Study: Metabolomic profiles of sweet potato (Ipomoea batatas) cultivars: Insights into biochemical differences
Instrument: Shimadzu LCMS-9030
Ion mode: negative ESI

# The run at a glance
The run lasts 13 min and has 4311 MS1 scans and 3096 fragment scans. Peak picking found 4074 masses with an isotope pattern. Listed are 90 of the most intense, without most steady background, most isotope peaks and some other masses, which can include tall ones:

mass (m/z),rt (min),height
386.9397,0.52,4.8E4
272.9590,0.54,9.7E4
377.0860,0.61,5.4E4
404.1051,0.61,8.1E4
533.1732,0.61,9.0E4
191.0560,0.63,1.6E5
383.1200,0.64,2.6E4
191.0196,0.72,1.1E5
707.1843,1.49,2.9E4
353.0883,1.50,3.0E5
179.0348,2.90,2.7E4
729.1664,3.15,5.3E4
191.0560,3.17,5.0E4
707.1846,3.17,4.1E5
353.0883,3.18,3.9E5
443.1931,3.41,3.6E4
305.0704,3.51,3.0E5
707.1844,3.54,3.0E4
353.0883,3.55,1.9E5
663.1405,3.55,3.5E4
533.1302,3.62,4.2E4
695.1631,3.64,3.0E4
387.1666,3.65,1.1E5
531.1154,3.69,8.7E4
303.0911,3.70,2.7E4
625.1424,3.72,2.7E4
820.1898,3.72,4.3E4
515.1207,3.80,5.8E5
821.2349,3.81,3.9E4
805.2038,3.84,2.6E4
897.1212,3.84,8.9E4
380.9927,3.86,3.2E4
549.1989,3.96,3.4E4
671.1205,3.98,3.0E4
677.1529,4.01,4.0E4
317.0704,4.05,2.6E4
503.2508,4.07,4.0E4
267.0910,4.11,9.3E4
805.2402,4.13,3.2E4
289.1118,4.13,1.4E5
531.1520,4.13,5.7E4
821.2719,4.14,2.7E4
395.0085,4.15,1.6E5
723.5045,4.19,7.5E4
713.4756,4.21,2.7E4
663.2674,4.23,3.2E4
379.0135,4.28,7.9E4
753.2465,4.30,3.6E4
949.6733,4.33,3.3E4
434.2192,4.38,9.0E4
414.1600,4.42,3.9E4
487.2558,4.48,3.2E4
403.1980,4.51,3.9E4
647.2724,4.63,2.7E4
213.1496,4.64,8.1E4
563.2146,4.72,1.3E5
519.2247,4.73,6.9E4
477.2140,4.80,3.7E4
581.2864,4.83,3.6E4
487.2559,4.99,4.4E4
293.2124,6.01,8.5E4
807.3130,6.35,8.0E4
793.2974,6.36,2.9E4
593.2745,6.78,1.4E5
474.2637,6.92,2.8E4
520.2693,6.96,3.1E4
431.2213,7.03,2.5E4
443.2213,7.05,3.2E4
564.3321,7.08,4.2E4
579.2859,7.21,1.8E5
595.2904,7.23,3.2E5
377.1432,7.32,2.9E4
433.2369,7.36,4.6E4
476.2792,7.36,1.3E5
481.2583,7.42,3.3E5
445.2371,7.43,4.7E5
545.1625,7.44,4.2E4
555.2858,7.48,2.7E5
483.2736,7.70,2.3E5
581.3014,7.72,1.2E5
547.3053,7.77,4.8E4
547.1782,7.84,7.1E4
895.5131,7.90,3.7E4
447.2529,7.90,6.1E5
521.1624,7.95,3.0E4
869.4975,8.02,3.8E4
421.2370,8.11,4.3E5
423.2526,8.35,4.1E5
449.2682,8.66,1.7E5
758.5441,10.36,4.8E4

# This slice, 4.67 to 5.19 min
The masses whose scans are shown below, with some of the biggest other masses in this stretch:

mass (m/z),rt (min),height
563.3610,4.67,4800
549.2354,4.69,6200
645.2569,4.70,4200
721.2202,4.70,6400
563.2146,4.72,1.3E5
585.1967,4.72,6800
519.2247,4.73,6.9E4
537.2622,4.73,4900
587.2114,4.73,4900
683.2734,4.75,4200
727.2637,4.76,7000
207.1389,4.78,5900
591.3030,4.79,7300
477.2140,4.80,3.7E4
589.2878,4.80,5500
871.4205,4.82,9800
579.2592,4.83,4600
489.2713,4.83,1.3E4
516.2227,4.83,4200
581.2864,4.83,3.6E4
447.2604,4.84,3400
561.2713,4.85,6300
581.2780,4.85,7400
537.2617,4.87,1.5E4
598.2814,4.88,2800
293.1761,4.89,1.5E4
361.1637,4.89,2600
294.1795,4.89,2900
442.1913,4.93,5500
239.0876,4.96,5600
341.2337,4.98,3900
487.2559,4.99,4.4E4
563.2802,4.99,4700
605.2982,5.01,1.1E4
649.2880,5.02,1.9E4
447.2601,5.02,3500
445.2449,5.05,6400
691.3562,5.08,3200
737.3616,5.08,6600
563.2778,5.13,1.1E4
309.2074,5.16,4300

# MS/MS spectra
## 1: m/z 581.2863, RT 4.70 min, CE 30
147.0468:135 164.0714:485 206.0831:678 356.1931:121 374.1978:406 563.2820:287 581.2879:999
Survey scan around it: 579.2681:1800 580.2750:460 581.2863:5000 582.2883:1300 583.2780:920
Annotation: Ion formula probably C30H43O11-. What was isolated is the M+2 isotope of that ion.

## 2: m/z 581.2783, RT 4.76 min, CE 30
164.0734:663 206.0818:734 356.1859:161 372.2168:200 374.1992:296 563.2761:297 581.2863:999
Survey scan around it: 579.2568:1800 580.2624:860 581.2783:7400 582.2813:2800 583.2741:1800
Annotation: Ion formula probably C30H43O11-. What was isolated is the M+2 isotope of that ion.

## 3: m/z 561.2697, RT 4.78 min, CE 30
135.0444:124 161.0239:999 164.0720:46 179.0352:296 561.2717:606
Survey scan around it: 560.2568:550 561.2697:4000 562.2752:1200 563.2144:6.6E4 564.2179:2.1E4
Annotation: Ion C30H41O10-, likely [M-H]- of C30H42O10; structure open. This scan alone may not settle the call. (p = 0.86).
Peak formulas, by exact mass: 561.2717 C30H41O10- (precursor) | 179.0352 C9H7O4- | 161.0239 C9H5O3- | 135.0444 C8H7O2-

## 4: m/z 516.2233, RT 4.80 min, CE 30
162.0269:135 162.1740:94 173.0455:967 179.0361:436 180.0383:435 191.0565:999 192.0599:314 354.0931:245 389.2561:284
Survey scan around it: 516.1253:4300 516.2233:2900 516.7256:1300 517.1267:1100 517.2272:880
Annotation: Reads as multiply charged ion. Another ion of the same compound would help confirm this. (p = 0.90) The spectrum may be mixed.

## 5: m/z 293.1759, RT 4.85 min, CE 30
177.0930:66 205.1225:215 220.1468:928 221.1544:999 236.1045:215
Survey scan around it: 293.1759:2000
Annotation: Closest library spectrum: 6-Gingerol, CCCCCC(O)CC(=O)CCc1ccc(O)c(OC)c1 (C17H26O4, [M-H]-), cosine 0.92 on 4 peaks; too weak to name it. Formula candidates: C17H25O4-, score 0.86. Under C17H25O4-: assigned ions: 221.1544 C14H21O2-, 205.1225 C13H17O2-.

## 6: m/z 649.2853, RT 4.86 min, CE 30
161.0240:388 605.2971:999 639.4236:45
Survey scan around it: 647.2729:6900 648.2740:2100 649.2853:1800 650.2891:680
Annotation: Ion formula probably C33H45O13-. This scan alone may not settle the call. (p = 0.82).
Peak formulas, by exact mass: 605.2971 C32H45O11- (CO2 lost) | 161.0240 C9H5O3-

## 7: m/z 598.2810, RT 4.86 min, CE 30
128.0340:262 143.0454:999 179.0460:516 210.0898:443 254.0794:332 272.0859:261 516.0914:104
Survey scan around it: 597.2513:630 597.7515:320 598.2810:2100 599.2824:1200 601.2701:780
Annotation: Ion formula probably C28H44N3O9S-. (p = 0.73). Class: Carboxylic acids and derivatives.
Peak formulas, by exact mass: 272.0859 C14H14N3OS- | 254.0794 C12H14O6-• | 210.0898 C11H14O4-• | 179.0460 C8H7N2O3- | 143.0454 C5H7N2O3-

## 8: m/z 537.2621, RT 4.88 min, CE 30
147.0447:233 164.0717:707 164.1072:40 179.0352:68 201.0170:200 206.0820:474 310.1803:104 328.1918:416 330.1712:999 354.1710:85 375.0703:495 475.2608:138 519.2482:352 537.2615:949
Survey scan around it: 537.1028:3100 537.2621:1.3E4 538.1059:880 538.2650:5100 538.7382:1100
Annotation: Ion C30H37N2O7-, likely [M-H]- of C30H38N2O7; structure open. (p = 0.77).
Peak formulas, by exact mass: 537.2615 C30H37N2O7- (precursor) | 519.2482 C30H35N2O6- (H2O lost) | 475.2608 C29H35N2O4- (CH2O3 lost) | 354.1710 C21H24NO4- (C9H13NO3 lost) | 330.1712 C19H24NO4- | 328.1918 C20H26NO3- | 310.1803 C20H24NO2- | 206.0820 C11H12NO3- | 179.0352 C9H7O4- | 164.1072 C10H14NO- | 164.0717 C9H10NO2- | 147.0447 C9H7O2-

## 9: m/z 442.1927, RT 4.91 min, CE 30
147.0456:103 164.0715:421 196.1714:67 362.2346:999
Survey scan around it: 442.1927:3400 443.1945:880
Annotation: Ion C21H32NO7S-, likely [M-H]- of C21H33NO7S; structure open. (p = 0.83).
Structure candidates for C21H33NO7S [M-H]-, most likely first: O=C(CCCCCCCCCCCOS(=O)(=O)O)NC(Cc1ccccc1)C(=O)O (in silico) (0.21) | other (0.79)
Peak formulas, by exact mass: 362.2346 C21H32NO4- (SO3 lost) | 196.1714 C12H22NO- | 164.0715 C9H10NO2- | 147.0456 C9H7O2-

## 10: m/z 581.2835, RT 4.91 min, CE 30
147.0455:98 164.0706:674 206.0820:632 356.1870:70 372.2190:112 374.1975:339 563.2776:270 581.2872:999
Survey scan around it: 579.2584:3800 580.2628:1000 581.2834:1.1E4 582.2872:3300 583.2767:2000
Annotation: Formula candidates: C27H41N4O10-, score 0.16.

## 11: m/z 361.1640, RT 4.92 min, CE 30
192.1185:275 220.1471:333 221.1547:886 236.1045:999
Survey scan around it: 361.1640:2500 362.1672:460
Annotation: Tentatively CC(C)(C)C1=CC(O)(CCC(=O)O)C=C(C(C)(C)C)C1=O (C17H26O4, [M-H+HCOONa]-). Another ion of the same compound would help confirm this. (p = 0.56).
Peak formulas, by exact mass: 236.1045 C13H16O4-• | 221.1547 C14H21O2- (C4H5NaO4 lost) | 220.1471 C14H20O2-•

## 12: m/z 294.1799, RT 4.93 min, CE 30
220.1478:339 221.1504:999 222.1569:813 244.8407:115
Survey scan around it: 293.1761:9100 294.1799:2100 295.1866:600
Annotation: Composition C17H25O4-; not identified further. What was isolated is the M+1 isotope of that ion.

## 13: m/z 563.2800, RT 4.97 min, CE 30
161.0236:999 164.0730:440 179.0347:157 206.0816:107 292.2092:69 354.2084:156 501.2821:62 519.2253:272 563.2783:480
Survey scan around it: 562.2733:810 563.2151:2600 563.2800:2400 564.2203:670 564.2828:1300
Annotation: Ion formula probably C30H41O10-. What was isolated is the M+2 isotope of that ion. (p = 0.52) The spectrum may be mixed.

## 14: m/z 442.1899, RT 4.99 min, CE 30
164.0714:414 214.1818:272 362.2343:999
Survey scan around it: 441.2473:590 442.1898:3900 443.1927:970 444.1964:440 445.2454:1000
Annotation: Ion C21H32NO7S-, likely [M-H]- of C21H33NO7S; structure open. (p = 0.84).
Structure candidates for C21H33NO7S [M-H]-, most likely first: O=C(CCCCCCCCCCCOS(=O)(=O)O)NC(Cc1ccccc1)C(=O)O (in silico) (0.21) | other (0.79)
Peak formulas, by exact mass: 362.2343 C21H32NO4- (SO3 lost) | 214.1818 C12H24NO2- | 164.0714 C9H10NO2-

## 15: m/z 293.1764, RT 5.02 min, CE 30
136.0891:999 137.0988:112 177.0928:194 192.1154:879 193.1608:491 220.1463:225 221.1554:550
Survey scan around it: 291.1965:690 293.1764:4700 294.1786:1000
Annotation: Appears at about the same time as scan 11, and together they fit one molecule, C17H26O4, as [M-H+HCOONa]- there and [M-H]- here. Tentatively CC(C)(C)C1=CC(O)(CCC(=O)O)C=C(C(C)(C)C)C1=O (C17H26O4, [M-H]-). (p = 0.62). Class: Prenol lipids.
Structure candidates for C17H26O4 [M-H]-, most likely first: CC(C)(C)C1=CC(O)(CCC(=O)O)C=C(C(C)(C)C)C1=O (0.62) | 2-(3,5-ditert-butyl-4-hydroxyphenoxy)propanoic acid, CC(Oc1cc(C(C)(C)C)c(O)c(C(C)(C)C)c1)C(=O)O (0.07) | other (0.31)
Peak formulas, by exact mass: 221.1554 C14H21O2- (C3H4O2 lost) | 220.1463 C14H20O2-• | 192.1154 C12H16O2-• | 177.0928 C11H13O2- (C6H12O2 lost) | 136.0891 C9H12O-•

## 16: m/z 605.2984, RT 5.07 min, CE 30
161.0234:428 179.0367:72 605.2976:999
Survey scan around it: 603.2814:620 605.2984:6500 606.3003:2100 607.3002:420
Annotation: This mass peaks at the same time as that of scan 6, whose fragments include this mass, so it may be a piece formed before the scan. From this scan alone: Ion formula probably C32H45O11-. This scan alone may not settle the call. (p = 0.75).
Peak formulas, by exact mass: 605.2976 C32H45O11- (precursor) | 161.0234 C9H5O3-

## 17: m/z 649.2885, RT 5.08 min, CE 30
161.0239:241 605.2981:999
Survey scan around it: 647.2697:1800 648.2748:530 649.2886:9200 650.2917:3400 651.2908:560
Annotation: Ion C33H45O13-, likely [M-H]- of C33H46O13; structure open. (p = 0.99).
Peak formulas, by exact mass: 605.2981 C32H45O11- (CO2 lost) | 161.0239 C9H5O3-

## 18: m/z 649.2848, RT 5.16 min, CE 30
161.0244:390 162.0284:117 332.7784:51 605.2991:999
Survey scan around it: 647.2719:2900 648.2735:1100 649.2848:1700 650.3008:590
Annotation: Composition C33H45O13-; not identified further. This scan alone may not settle the call.

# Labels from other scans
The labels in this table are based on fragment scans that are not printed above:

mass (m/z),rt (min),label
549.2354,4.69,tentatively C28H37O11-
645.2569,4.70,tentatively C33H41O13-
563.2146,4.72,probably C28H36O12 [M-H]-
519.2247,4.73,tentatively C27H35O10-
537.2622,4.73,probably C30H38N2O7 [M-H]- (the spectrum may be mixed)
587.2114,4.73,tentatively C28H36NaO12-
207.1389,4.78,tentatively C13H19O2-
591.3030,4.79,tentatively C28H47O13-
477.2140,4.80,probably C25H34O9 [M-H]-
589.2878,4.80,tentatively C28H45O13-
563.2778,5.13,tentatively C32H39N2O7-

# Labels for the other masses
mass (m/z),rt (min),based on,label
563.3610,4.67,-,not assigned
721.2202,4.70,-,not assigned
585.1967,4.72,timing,probably [M+Na-2H]- of the molecule that gives 563.2146 (C28H36O12)
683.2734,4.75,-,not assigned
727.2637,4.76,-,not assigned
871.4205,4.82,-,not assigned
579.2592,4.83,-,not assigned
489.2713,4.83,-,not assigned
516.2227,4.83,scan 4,probably a multiply charged ion
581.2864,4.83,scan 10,not assigned
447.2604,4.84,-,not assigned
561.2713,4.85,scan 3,probably C30H42O10 [M-H]-
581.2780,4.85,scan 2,perhaps an isotope peak of C30H43O11-
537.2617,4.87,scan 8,probably C30H38N2O7 [M-H]-
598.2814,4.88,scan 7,tentatively C28H44N3O9S-
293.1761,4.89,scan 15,"tentatively CC(C)(C)C1=CC(O)(CCC(=O)O)C=C(C(C)(C)C)C1=O, C17H26O4 [M-H]-, usually a lab contaminant"
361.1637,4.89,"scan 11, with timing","probably [M-H+HCOONa]- of the molecule that gives 293.1761 (tentatively CC(C)(C)C1=CC(O)(CCC(=O)O)C=C(C(C)(C)C)C1=O), usually a lab contaminant"
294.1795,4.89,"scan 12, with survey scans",probably an isotope peak of 293.1761
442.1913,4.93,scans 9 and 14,probably C21H33NO7S [M-H]-
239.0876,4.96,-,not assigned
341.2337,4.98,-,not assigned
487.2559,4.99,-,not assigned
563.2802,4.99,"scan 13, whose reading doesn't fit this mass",not assigned
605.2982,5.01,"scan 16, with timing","C32H45O11-, probably an in-source fragment of the molecule that gives 649.2880 (C33H46O13)"
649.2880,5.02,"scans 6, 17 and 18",probably C33H46O13 [M-H]-
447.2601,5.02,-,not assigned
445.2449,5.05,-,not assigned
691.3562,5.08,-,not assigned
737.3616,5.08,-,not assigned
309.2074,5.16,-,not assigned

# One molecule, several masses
- At 4.72 min, 2 masses probably come from one molecule, C28H36O12: 563.2146 [M-H]- and 585.1967 [M+Na-2H]-.
- At 4.89 min, 2 masses probably come from one molecule, tentatively CC(C)(C)C1=CC(O)(CCC(=O)O)C=C(C(C)(C)C)C1=O (C17H26O4), usually a lab contaminant: 293.1761 [M-H]- and 361.1637 [M-H+HCOONa]-.
- At 5.02 min, 2 masses probably come from one molecule, C33H46O13: 649.2880 [M-H]- and 605.2982 fragment.